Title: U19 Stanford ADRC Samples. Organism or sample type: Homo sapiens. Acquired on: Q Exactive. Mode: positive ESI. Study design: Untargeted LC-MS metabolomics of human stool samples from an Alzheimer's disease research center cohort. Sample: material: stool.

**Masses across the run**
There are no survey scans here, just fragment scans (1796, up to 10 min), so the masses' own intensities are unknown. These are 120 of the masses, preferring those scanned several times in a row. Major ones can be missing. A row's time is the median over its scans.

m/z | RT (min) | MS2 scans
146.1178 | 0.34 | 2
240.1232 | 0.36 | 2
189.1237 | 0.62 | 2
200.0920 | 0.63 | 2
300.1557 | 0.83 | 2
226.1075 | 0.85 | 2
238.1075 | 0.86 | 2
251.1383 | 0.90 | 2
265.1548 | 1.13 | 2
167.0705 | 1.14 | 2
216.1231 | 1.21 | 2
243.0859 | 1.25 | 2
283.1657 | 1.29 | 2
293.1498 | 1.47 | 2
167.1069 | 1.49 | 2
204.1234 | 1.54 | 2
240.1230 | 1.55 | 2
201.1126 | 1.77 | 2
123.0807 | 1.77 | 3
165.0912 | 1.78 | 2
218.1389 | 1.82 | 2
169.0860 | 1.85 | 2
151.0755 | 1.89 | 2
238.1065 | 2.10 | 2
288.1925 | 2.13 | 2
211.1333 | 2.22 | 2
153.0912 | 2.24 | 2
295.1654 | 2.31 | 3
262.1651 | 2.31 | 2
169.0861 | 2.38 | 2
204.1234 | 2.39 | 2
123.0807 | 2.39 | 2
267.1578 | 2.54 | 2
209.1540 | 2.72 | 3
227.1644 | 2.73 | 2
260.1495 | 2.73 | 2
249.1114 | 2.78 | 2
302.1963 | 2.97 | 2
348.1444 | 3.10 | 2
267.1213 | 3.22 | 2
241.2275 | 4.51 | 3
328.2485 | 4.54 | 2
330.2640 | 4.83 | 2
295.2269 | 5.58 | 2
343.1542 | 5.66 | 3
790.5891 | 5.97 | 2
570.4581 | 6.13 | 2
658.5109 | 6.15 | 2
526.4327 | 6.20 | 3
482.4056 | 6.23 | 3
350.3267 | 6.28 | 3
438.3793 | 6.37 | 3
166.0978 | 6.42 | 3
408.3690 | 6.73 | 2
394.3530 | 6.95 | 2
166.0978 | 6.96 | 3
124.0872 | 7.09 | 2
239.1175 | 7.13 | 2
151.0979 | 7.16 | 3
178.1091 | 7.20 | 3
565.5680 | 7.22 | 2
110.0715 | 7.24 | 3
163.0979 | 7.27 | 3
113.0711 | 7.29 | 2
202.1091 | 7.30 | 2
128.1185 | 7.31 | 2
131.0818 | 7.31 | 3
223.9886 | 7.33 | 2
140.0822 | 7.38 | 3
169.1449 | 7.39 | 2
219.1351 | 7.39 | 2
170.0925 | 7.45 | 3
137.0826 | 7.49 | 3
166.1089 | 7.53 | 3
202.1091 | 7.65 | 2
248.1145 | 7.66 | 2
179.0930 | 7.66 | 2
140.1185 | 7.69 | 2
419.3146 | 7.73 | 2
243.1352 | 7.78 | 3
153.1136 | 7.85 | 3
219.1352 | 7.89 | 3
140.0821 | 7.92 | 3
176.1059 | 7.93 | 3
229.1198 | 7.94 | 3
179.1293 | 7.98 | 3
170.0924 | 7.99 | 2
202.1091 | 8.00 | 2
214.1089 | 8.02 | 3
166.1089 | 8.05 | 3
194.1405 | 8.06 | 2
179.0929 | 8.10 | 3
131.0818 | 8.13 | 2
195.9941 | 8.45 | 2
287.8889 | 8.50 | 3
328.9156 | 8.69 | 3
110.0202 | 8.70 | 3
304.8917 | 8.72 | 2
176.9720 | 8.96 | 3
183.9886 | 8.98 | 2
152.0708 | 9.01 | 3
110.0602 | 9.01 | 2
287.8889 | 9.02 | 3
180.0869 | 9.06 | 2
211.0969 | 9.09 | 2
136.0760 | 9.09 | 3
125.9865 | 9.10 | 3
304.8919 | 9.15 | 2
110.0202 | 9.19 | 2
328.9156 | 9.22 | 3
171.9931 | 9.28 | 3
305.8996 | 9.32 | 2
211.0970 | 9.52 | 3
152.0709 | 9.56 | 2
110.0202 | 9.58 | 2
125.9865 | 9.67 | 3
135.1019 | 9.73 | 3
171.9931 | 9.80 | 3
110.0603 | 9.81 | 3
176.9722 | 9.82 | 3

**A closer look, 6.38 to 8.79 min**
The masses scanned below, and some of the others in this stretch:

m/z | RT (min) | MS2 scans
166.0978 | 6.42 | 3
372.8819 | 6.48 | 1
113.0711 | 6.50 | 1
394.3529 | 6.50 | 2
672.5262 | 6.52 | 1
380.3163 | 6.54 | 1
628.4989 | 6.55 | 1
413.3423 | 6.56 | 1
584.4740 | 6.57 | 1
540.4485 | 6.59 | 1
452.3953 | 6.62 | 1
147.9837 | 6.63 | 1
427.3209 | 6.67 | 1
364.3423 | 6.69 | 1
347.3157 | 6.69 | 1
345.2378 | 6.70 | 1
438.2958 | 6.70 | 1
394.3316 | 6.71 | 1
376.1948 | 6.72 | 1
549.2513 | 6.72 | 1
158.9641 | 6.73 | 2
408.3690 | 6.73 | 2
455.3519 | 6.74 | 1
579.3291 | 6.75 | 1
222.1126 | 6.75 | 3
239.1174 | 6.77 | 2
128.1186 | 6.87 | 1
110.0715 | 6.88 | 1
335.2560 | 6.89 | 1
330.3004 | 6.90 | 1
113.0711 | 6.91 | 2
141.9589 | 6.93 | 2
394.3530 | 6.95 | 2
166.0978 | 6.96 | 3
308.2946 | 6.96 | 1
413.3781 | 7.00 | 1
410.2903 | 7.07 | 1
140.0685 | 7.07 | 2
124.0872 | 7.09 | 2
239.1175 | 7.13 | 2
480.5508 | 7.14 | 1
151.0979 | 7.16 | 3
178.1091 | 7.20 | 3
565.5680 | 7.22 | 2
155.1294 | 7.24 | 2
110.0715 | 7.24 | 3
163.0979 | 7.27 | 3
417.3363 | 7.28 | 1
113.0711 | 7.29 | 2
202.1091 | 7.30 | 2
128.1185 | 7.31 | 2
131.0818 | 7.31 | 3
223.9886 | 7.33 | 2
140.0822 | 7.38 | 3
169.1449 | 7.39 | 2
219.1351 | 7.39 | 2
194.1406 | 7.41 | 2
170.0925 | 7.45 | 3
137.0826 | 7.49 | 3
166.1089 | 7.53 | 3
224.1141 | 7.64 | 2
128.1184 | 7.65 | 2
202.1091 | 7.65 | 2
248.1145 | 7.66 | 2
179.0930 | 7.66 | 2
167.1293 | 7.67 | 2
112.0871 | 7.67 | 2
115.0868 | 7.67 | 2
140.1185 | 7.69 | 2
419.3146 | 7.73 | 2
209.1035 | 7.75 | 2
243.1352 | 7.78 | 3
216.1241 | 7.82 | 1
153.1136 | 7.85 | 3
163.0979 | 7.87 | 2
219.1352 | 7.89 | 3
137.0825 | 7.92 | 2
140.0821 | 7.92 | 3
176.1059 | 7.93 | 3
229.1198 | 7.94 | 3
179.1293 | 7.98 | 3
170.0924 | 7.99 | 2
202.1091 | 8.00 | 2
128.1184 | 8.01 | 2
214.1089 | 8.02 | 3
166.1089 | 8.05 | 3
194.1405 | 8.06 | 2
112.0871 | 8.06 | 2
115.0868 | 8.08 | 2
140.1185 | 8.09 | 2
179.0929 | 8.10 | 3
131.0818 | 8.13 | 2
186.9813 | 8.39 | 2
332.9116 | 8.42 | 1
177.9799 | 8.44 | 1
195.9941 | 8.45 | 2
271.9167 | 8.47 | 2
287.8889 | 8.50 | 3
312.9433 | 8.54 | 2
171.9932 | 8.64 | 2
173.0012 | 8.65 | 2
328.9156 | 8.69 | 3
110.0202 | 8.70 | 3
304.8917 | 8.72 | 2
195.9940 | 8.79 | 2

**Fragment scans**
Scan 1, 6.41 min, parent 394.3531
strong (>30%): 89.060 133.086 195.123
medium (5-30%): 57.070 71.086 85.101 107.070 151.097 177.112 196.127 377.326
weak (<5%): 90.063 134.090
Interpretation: Likely formula C21H44O5 ([M+NH4]+, ion C21H48NO5+). Class: Organooxygen compounds.
Peak assignments: 57.070: C4H9+ | 71.086: C5H11+ | 85.101: C6H13+ | 107.070: C4H11O3+ | 151.097: C6H15O4+ | 195.123: C8H19O5+ | 377.326: C21H45O5+

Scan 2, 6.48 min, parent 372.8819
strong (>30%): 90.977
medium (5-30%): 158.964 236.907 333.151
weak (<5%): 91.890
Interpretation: Likely inorganic or metal-containing ion.

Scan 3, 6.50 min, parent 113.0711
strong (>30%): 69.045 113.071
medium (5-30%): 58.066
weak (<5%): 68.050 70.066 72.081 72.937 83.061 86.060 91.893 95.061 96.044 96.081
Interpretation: Likely formula C5H8N2O ([M+H]+, ion C5H9N2O+).
Peak assignments: 58.066: C3H8N+ | 69.045: C3H5N2+ | 83.061: C4H7N2+ | 86.060: C4H8NO+ | 95.061: C5H7N2+ | 96.044: C5H6NO+ | 113.071: C5H9N2O+ precursor
Possible structures for C5H8N2O [M+H]+ (probability): morpholine-4-carbonitrile, N#CN1CCOCC1: 46% | OCCn1ccnc1: 8% | 2,3,7,7a-tetrahydroimidazo[5,1-b][1,3]oxazole, C1=NCC2OCCN12: 3% | not listed: 43%

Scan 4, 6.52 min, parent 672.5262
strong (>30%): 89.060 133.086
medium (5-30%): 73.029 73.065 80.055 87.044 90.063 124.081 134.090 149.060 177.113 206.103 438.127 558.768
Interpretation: [M+NH4]+ of C34H70O11; a weak lead is CCCCCCCCCCCCCCOCCOCCOCCOCCOCCOCCOCCOCCOCCOCCO or something close to it.
Peak assignments: 73.029: C3H5O2+ | 73.065: C4H9O+ | 87.044: C4H7O2+ | 89.060: C4H9O2+ | 133.086: C6H13O3+ | 149.060: C9H9O2+ | 177.113: C8H17O4+ | 206.103: C8H16NO5+

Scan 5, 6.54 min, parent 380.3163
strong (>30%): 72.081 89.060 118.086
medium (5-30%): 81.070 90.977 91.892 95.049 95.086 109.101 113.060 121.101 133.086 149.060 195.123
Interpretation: Likely formula C23H41NO3 ([M+H]+, ion C23H42NO3+).
Peak assignments: 72.081: C4H10N+ | 81.070: C6H9+ | 95.049: C6H7O+ | 95.086: C7H11+ | 109.101: C8H13+ | 113.060: C6H9O2+ | 118.086: C5H12NO2+ | 121.101: C9H13+ | 149.060: C9H9O2+

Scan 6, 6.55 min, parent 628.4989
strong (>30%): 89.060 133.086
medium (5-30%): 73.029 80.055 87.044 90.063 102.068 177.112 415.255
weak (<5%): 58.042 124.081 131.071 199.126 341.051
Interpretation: [M+NH4]+ of C32H66O10; a weak lead is CCCCCCCCCCCCCCOCCOCCOCCOCCOCCOCCOCCOCCOCCO or something close to it.
Peak assignments: 73.029: C3H5O2+ | 87.044: C4H7O2+ | 89.060: C4H9O2+ | 133.086: C6H13O3+ | 177.112: C8H17O4+ | 415.255: C18H39O10+

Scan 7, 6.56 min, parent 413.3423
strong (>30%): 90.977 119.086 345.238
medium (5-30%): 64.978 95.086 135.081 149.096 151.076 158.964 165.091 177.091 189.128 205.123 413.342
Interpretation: Likely formula C28H44O2 ([M+H]+, ion C28H45O2+).
Peak assignments: 95.086: C7H11+ | 119.086: C9H11+ | 135.081: C9H11O+ | 149.096: C10H13O+ | 151.076: C9H11O2+ | 165.091: C10H13O2+ | 177.091: C11H13O2+ | 189.128: C13H17O+ | 205.123: C13H17O2+ | 413.342: C28H45O2+ precursor
Possible structures for C28H44O2 [M+H]+ (probability): CC(C)=CCCC(C)CCCC(C)=CCCC1(C)CCc2cc(O)c(C)c(C)c2O1: 24% | CC(=CCCC1(C)CCc2c(C)c(O)cc(C)c2O1)CCC=C(C)CCCC(C)C: 21% | C=CC(C(C)CCC=C(C)CCCC(C)C)C1(C)CCc2c(C)c(O)cc(C)c2O1: 4% | not listed: 51%

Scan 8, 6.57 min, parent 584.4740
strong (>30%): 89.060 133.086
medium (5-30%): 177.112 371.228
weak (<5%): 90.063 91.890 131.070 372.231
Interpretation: [M+NH4]+ of C30H62O9; a weak lead is CCCCCCCCCCCCCCOCCOCCOCCOCCOCCOCCOCCOCCO or something close to it.
Peak assignments: 89.060: C4H9O2+ | 133.086: C6H13O3+ | 177.112: C8H17O4+ | 371.228: C16H35O9+

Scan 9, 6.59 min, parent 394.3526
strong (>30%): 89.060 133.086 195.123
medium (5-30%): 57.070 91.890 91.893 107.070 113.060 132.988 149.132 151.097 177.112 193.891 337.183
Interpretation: Likely formula C21H44O5 ([M+NH4]+, ion C21H48NO5+).
Peak assignments: 57.070: C4H9+ | 107.070: C4H11O3+ | 113.060: C6H9O2+ | 149.132: C11H17+ | 151.097: C6H15O4+ | 195.123: C8H19O5+
Possible structures for C21H44O5 [M+NH4]+ (probability): 2-[2-[2-(2-tridecoxyethoxy)ethoxy]ethoxy]ethanol, CCCCCCCCCCCCCOCCOCCOCCOCCO: 13% | 2-[2-[2-(2-tridecan-7-yloxyethoxy)ethoxy]ethoxy]ethanol, CCCCCCC(CCCCCC)OCCOCCOCCOCCO: 6% | CCCCCCCCCCCC(C)OCCOCCOCCOCCO (in silico): 4% | not listed: 77%

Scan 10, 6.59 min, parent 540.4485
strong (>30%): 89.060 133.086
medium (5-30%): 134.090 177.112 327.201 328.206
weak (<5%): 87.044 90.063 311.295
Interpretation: [M+NH4]+ of C28H58O8; a weak lead is CCCCCCCCCCCCCCOCCOCCOCCOCCOCCOCCOCCO or something close to it.
Peak assignments: 87.044: C4H7O2+ | 327.201: C14H31O8+

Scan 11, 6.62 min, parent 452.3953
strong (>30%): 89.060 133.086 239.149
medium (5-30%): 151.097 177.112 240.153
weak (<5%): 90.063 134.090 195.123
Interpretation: [M+NH4]+ of C24H50O6; probably CCCCCCCCCCCCCCOCCOCCOCCOCCOCCO or a near isomer.
Peak assignments: 151.097: C6H15O4+ | 239.149: C10H23O6+

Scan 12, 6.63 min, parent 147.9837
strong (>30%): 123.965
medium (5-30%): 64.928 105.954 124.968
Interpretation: Likely inorganic or metal-containing ion.

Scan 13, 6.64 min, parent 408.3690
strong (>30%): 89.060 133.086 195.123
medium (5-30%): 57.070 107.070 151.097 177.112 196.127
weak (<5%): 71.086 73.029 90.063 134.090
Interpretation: [M+NH4]+ of C22H46O5; a weak lead is 2-[2-[2-(2-tetradecoxyethoxy)ethoxy]ethoxy]ethanol, CCCCCCCCCCCCCCOCCOCCOCCOCCO or something close to it.
Peak assignments: 57.070: C4H9+ | 107.070: C4H11O3+ | 151.097: C6H15O4+ | 195.123: C8H19O5+

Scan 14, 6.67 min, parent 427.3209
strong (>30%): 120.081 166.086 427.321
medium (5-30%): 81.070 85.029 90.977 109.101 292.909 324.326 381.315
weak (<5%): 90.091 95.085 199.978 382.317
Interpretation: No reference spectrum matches. No formula scored well. Neutral losses: CH2O2 to 381.315. Fragments with one fitting formula: 120.081 C8H10N+, 109.101 C8H13+, 85.029 C4H5O2+, 81.070 C6H9+.

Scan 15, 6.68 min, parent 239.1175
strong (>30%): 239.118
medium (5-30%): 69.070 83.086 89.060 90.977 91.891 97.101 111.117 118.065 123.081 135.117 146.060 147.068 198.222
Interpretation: Ion formula probably C15H15N2O+. This spectrum alone may not be enough to confirm it.

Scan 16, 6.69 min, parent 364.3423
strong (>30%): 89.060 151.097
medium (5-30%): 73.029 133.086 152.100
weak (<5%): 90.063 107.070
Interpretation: [M+NH4]+ of C20H42O4; a weak lead is 2-[2-(2-tetradecoxyethoxy)ethoxy]ethanol, CCCCCCCCCCCCCCOCCOCCOCCO or something close to it.
Peak assignments: 73.029: C3H5O2+ | 151.097: C6H15O4+

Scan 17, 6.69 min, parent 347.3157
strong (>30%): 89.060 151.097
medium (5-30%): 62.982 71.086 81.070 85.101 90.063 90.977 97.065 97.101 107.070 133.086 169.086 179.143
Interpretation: Appears at about the same time as scan 16, and the two masses fit one molecule, C20H42O4, as [M+NH4]+ there and [M+H]+ here. [M+H]+ of C20H42O4; probably 2-[2-(2-tetradecoxyethoxy)ethoxy]ethanol, CCCCCCCCCCCCCCOCCOCCOCCO or a near isomer.
Peak assignments: 71.086: C5H11+ | 81.070: C6H9+ | 85.101: C6H13+ | 97.065: C6H9O+ | 97.101: C7H13+ | 107.070: C4H11O3+ | 151.097: C6H15O4+ | 179.143: C12H19O+

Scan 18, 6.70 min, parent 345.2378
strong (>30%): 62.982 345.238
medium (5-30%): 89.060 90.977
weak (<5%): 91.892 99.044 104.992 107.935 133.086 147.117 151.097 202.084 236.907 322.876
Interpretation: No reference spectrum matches. No formula scored well. Fragments with one fitting formula: 151.097 C6H15O4+, 89.060 C4H9O2+.

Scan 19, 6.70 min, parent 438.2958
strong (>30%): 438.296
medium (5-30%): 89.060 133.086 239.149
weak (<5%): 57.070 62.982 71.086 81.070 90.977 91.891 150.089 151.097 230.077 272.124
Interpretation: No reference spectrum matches. No formula scored well. Fragments with one fitting formula: 151.097 C6H15O4+, 133.086 C6H13O3+, 89.060 C4H9O2+, 81.070 C6H9+, 71.086 C5H11+, 57.070 C4H9+.

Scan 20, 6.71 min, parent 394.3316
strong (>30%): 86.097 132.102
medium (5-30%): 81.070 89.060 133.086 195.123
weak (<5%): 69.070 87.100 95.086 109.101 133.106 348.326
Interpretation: [M+H]+ of FA 18:2 amide of leucine, C24H43NO3; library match, given at the level the spectrum supports.
Peak assignments: 69.070: C5H9+ | 81.070: C6H9+ | 86.097: C5H12N+ | 95.086: C7H11+ | 109.101: C8H13+ | 132.102: C6H14NO2+ | 348.326: C23H42NO+

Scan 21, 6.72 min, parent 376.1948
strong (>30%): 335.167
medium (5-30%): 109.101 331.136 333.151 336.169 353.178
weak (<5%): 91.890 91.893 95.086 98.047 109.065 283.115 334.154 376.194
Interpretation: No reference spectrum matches. Tentative formulas, best first: C21H30NO3S+ 0.13. Neutral losses: C2H7N to 331.136. Fragments with one fitting formula: 109.101 C8H13+.

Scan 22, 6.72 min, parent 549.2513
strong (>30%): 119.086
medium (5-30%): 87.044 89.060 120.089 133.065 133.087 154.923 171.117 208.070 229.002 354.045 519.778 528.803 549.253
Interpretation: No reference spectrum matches. No formula scored well. Fragments with one fitting formula: 171.117 C13H15+, 133.087 C6H13O3+, 119.086 C9H11+, 89.060 C4H9O2+, 87.044 C4H7O2+.

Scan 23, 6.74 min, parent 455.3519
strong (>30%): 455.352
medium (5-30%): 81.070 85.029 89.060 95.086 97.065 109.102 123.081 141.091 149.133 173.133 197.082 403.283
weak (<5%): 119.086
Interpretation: Ion formula probably C30H47O3+.
Peak assignments: 81.070: C6H9+ | 85.029: C4H5O2+ | 95.086: C7H11+ | 97.065: C6H9O+ | 109.102: C8H13+ | 119.086: C9H11+ | 123.081: C8H11O+ | 141.091: C8H13O2+ | 149.133: C11H17+ | 173.133: C13H17+ | 455.352: C30H47O3+ precursor
Possible structures for C30H46O3 [M+H]+ (probability): CC(C)=CC=CC(C)C1CCC2(C)C3C=CC45OC(O)C3(CCC12C)C4CCC(O)C5(C)C: 14% | Elemonic acid, CC(C)=CCCC(C(=O)O)C1CCC2(C)C3=C(CCC12C)C1(C)CCC(=O)C(C)(C)C1CC3: 4% | not listed: 82%

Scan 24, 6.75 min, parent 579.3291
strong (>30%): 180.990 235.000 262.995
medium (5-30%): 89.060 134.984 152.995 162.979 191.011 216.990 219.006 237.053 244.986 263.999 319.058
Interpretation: Likely formula C28H51O10P ([M+H]+, ion C28H52O10P+).
Peak assignments: 89.060: C4H9O2+ | 134.984: C3H4O4P+ | 152.995: C3H6O5P+ | 162.979: C4H4O5P+ | 180.990: C4H6O6P+ | 191.011: C6H8O5P+ | 216.990: C7H6O6P+ | 219.006: C7H8O6P+ | 235.000: C7H8O7P+ | 237.053: C8H14O6P+ | 244.986: C8H6O7P+ | 262.995: C8H8O8P+
Possible structures for C28H51O10P [M+H]+ (probability): CCCCOC(=O)CC(C(=O)OCCCC)P(=O)(OCCCC)C(CC(=O)OCCCC)C(=O)OCCCC (in silico): 18% | not listed: 82%

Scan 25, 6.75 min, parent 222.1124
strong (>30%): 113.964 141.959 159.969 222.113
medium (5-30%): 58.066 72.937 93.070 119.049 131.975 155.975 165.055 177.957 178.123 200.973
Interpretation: Ion formula probably C12H16NO3+. Some main peaks are unassigned, so the spectrum may be mixed.

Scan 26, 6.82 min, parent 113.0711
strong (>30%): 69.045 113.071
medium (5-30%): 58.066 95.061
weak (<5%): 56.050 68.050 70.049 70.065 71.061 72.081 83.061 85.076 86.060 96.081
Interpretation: Likely formula C5H8N2O ([M+H]+, ion C5H9N2O+).
Peak assignments: 56.050: C3H6N+ | 58.066: C3H8N+ | 68.050: C4H6N+ | 69.045: C3H5N2+ | 70.065: C4H8N+ | 71.061: C3H7N2+ | 83.061: C4H7N2+ | 85.076: C4H9N2+ | 86.060: C4H8NO+ | 95.061: C5H7N2+ | 113.071: C5H9N2O+ precursor
Possible structures for C5H8N2O [M+H]+ (probability): OCCn1ccnc1: 25% | not listed: 75%

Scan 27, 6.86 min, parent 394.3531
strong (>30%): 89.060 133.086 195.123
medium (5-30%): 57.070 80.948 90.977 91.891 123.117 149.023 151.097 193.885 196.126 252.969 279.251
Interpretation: Likely formula C21H44O5 ([M+NH4]+, ion C21H48NO5+).
Peak assignments: 57.070: C4H9+ | 123.117: C9H15+ | 151.097: C6H15O4+ | 195.123: C8H19O5+
Possible structures for C21H44O5 [M+NH4]+ (probability): 2-[2-[2-(2-tridecoxyethoxy)ethoxy]ethoxy]ethanol, CCCCCCCCCCCCCOCCOCCOCCOCCO: 13% | 2-[2-[2-(2-tridecan-7-yloxyethoxy)ethoxy]ethoxy]ethanol, CCCCCCC(CCCCCC)OCCOCCOCCOCCO: 6% | CCCCCCCCCCCC(C)OCCOCCOCCOCCO (in silico): 4% | not listed: 77%

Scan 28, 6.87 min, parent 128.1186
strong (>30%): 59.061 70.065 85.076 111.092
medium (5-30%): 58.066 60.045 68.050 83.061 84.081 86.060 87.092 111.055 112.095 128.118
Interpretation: Composition C6H14N3+; not identified further.
Peak assignments: 58.066: C3H8N+ | 59.061: C2H7N2+ | 68.050: C4H6N+ | 70.065: C4H8N+ | 83.061: C4H7N2+ | 84.081: C5H10N+ | 85.076: C4H9N2+ | 87.092: C4H11N2+ | 111.092: C6H11N2+ | 128.118: C6H14N3+ precursor
Possible structures for C6H13N3 [M+H]+ (probability): 2-(2-methyl-4,5-dihydroimidazol-1-yl)ethanamine, CC1=NCCN1CCN: 10% | not listed: 90%

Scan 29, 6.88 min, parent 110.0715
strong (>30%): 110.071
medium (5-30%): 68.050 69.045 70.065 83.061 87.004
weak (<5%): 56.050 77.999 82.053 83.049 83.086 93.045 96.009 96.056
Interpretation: Composition C5H8N3+; not identified further.
Peak assignments: 56.050: C3H6N+ | 68.050: C4H6N+ | 69.045: C3H5N2+ | 70.065: C4H8N+ | 83.061: C4H7N2+ | 93.045: C5H5N2+ | 96.056: C4H6N3+ | 110.071: C5H8N3+ precursor

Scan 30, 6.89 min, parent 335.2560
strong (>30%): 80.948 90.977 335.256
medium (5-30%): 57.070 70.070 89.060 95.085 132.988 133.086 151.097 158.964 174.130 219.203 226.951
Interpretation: Composition C19H36NaO3+; not identified further. Another ion of the same compound would help confirm this. Some main peaks are unassigned, so the spectrum may be mixed.

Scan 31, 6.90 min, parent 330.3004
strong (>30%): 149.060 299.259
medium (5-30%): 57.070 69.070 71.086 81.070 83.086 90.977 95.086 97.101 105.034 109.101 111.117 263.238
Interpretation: Likely formula C19H36O3 ([M+NH4]+, ion C19H40NO3+).
Peak assignments: 57.070: C4H9+ | 69.070: C5H9+ | 71.086: C5H11+ | 81.070: C6H9+ | 83.086: C6H11+ | 95.086: C7H11+ | 97.101: C7H13+ | 109.101: C8H13+ | 111.117: C8H15+ | 263.238: C18H31O+ | 299.259: C18H35O3+

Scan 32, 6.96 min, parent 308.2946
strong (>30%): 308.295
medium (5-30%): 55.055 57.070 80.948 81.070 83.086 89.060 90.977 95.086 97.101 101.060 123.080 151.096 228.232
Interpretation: Ion formula probably C20H38NO+.
Peak assignments: 55.055: C4H7+ | 57.070: C4H9+ | 81.070: C6H9+ | 83.086: C6H11+ | 95.086: C7H11+ | 97.101: C7H13+ | 123.080: C8H11O+ | 228.232: C14H30NO+ | 308.295: C20H38NO+ precursor

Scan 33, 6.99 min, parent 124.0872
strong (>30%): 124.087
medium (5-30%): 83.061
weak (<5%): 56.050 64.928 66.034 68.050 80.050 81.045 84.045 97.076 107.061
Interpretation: Composition C6H10N3+; not identified further.
Peak assignments: 56.050: C3H6N+ | 66.034: C4H4N+ | 68.050: C4H6N+ | 80.050: C5H6N+ | 81.045: C4H5N2+ | 83.061: C4H7N2+ | 97.076: C5H9N2+ | 107.061: C6H7N2+ | 124.087: C6H10N3+ precursor

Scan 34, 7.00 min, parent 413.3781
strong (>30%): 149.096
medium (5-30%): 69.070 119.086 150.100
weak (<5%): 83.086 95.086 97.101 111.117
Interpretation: Composition C29H49O+; not identified further. Class: Prenol lipids.
Peak assignments: 69.070: C5H9+ | 83.086: C6H11+ | 119.086: C9H11+ | 149.096: C10H13O+

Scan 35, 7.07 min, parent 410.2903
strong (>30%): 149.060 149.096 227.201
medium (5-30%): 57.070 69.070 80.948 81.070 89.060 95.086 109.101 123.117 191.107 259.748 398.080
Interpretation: Composition C23H40NO5+; not identified further.
Peak assignments: 57.070: C4H9+ | 69.070: C5H9+ | 81.070: C6H9+ | 95.086: C7H11+ | 109.101: C8H13+ | 123.117: C9H15+ | 149.060: C9H9O2+ | 149.096: C10H13O+ | 191.107: C12H15O2+ | 227.201: C14H27O2+

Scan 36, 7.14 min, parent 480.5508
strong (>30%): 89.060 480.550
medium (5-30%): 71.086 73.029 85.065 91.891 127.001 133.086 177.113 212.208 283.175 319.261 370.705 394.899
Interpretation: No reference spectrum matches. No formula scored well. Fragments with one fitting formula: 133.086 C6H13O3+, 89.060 C4H9O2+, 85.065 C5H9O+, 73.029 C3H5O2+, 71.086 C5H11+.

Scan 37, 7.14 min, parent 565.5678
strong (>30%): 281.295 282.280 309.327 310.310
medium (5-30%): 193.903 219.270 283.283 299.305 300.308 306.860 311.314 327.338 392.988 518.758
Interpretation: [M+H]+ of C36H72N2O2; probably N-[2-(hexadecanoylamino)ethyl]octadecanamide, CCCCCCCCCCCCCCCCCC(=O)NCCNC(=O)CCCCCCCCCCCCCCC or a near isomer.
Peak assignments: 281.295: C18H37N2+ | 282.280: C18H36NO+ | 299.305: C18H39N2O+ | 309.327: C20H41N2+ | 310.310: C20H40NO+ | 327.338: C20H43N2O+

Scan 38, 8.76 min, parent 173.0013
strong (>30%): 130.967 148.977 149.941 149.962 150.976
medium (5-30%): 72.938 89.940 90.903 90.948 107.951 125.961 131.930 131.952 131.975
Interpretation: Likely inorganic or metal-containing ion.

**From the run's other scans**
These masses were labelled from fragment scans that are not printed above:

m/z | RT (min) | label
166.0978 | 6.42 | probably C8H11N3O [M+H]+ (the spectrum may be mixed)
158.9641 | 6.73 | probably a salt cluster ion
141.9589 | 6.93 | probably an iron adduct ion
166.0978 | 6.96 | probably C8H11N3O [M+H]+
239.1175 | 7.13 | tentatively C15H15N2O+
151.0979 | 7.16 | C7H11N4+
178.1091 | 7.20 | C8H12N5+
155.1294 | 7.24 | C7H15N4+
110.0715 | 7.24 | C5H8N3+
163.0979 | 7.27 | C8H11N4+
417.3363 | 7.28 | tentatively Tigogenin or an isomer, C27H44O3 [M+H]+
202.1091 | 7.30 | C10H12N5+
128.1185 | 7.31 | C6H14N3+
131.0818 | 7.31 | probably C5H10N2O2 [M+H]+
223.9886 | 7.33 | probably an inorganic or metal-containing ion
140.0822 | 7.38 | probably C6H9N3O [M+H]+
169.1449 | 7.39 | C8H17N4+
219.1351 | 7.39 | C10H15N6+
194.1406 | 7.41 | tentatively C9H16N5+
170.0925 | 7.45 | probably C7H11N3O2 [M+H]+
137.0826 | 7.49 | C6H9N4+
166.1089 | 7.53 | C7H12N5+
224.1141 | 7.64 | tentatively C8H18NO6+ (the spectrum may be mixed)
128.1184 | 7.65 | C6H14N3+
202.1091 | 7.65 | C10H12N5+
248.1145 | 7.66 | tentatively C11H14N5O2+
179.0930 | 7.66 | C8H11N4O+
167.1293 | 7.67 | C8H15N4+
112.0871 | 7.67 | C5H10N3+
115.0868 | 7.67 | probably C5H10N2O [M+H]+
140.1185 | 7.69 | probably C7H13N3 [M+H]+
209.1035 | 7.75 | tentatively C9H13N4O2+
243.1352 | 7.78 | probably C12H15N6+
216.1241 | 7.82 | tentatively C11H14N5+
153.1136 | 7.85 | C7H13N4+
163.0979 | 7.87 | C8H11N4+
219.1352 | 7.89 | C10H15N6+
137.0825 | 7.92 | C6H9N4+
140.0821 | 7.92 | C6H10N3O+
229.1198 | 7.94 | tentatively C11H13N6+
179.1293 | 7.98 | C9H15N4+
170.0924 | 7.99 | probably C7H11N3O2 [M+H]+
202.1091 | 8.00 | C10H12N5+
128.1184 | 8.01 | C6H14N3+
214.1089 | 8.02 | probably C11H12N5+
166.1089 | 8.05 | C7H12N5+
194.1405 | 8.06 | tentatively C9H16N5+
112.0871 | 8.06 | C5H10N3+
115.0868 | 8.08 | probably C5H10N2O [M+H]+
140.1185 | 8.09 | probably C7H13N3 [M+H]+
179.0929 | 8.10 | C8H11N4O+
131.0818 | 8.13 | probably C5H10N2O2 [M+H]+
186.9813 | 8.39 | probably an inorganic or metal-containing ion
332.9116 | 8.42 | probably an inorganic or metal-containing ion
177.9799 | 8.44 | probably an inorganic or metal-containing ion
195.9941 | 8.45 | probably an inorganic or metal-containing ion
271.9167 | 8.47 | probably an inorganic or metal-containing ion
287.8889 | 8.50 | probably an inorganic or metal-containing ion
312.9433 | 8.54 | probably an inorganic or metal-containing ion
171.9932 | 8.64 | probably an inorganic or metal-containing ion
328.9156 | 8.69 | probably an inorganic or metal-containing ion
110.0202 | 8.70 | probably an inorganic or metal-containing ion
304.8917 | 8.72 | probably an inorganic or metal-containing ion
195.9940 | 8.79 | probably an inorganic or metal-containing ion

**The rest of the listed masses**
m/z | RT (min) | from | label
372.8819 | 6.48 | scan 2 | probably an inorganic or metal-containing ion
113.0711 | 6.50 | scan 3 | probably C5H8N2O [M+H]+
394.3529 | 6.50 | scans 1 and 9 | probably C21H44O5 [M+NH4]+, in a PEG-type series, so probably a contaminant
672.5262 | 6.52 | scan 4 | tentatively CCCCCCCCCCCCCCOCCOCCOCCOCCOCCOCCOCCOCCOCCOCCO or an isomer, C34H70O11 [M+NH4]+, usually a lab contaminant
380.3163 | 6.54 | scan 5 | probably C23H41NO3 [M+H]+
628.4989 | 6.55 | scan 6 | tentatively CCCCCCCCCCCCCCOCCOCCOCCOCCOCCOCCOCCOCCOCCO or an isomer, C32H66O10 [M+NH4]+, usually a lab contaminant
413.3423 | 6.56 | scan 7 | probably C28H44O2 [M+H]+
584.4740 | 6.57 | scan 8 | tentatively CCCCCCCCCCCCCCOCCOCCOCCOCCOCCOCCOCCOCCO or an isomer, C30H62O9 [M+NH4]+, usually a lab contaminant
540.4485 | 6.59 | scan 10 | tentatively CCCCCCCCCCCCCCOCCOCCOCCOCCOCCOCCOCCO or an isomer, C28H58O8 [M+NH4]+, usually a lab contaminant
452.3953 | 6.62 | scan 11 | likely CCCCCCCCCCCCCCOCCOCCOCCOCCOCCO or an isomer, C24H50O6 [M+NH4]+, usually a lab contaminant
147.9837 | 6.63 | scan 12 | probably an inorganic or metal-containing ion
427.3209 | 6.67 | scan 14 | unknown
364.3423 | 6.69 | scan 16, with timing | probably [M+NH4]+ of the molecule that gives 347.3157 (likely 2-[2-(2-tetradecoxyethoxy)ethoxy]ethanol or an isomer), usually a lab contaminant
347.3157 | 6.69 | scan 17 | likely 2-[2-(2-tetradecoxyethoxy)ethoxy]ethanol or an isomer, C20H42O4 [M+H]+, usually a lab contaminant
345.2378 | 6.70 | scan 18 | unknown
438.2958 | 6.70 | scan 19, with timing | probably [M+2Na-H]+ of the molecule that gives 394.3316 (putatively FA 18:2 amide of leucine)
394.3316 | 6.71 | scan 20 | putatively FA 18:2 amide of leucine, C24H43NO3 [M+H]+
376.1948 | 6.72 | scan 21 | unknown
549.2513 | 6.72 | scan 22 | unknown
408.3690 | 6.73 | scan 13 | tentatively 2-[2-[2-(2-tetradecoxyethoxy)ethoxy]ethoxy]ethanol or an isomer, C22H46O5 [M+NH4]+, usually a lab contaminant
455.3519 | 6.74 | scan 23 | tentatively C30H47O3+
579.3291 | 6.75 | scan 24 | probably C28H51O10P [M+H]+
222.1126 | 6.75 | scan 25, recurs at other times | tentatively C12H16NO3+ (the spectrum may be mixed) (perhaps background, or a peak's tail)
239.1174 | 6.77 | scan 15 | tentatively C15H15N2O+
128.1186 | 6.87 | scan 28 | C6H14N3+
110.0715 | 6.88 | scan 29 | C5H8N3+
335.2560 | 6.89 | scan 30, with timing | probably [M+Na]+ of the molecule that gives 330.3004 (C19H36O3)
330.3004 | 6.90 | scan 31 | probably C19H36O3 [M+NH4]+
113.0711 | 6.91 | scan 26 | probably C5H8N2O [M+H]+
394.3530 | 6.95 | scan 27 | probably C21H44O5 [M+NH4]+
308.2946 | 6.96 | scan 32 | tentatively C20H38NO+
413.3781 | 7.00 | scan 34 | C29H49O+
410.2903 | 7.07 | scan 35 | C23H40NO5+
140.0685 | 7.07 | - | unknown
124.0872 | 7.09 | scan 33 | C6H10N3+
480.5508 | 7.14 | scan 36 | unknown
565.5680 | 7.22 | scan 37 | likely N-[2-(hexadecanoylamino)ethyl]octadecanamide or an isomer, C36H72N2O2 [M+H]+, usually a lab contaminant
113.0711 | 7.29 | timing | probably [M+H-H2O]+ of the molecule that gives 131.0818 (C5H10N2O2)
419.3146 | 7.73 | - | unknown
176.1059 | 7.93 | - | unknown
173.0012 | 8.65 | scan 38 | probably an inorganic or metal-containing ion

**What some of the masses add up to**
- At 6.69 min, 2 masses probably come from one molecule, likely 2-[2-(2-tetradecoxyethoxy)ethoxy]ethanol or an isomer (C20H42O4), usually a lab contaminant: 347.3157 [M+H]+ and 364.3423 [M+NH4]+.
- At 6.71 min, 2 masses probably come from one molecule, putatively FA 18:2 amide of leucine (C24H43NO3): 394.3316 [M+H]+ and 438.2958 [M+2Na-H]+.
- At 6.90 min, 2 masses probably come from one molecule, C19H36O3: 330.3004 [M+NH4]+ and 335.2560 [M+Na]+.
- At 7.31 min, 2 masses probably come from one molecule, C5H10N2O2: 131.0818 [M+H]+ and 113.0711 [M+H-H2O]+.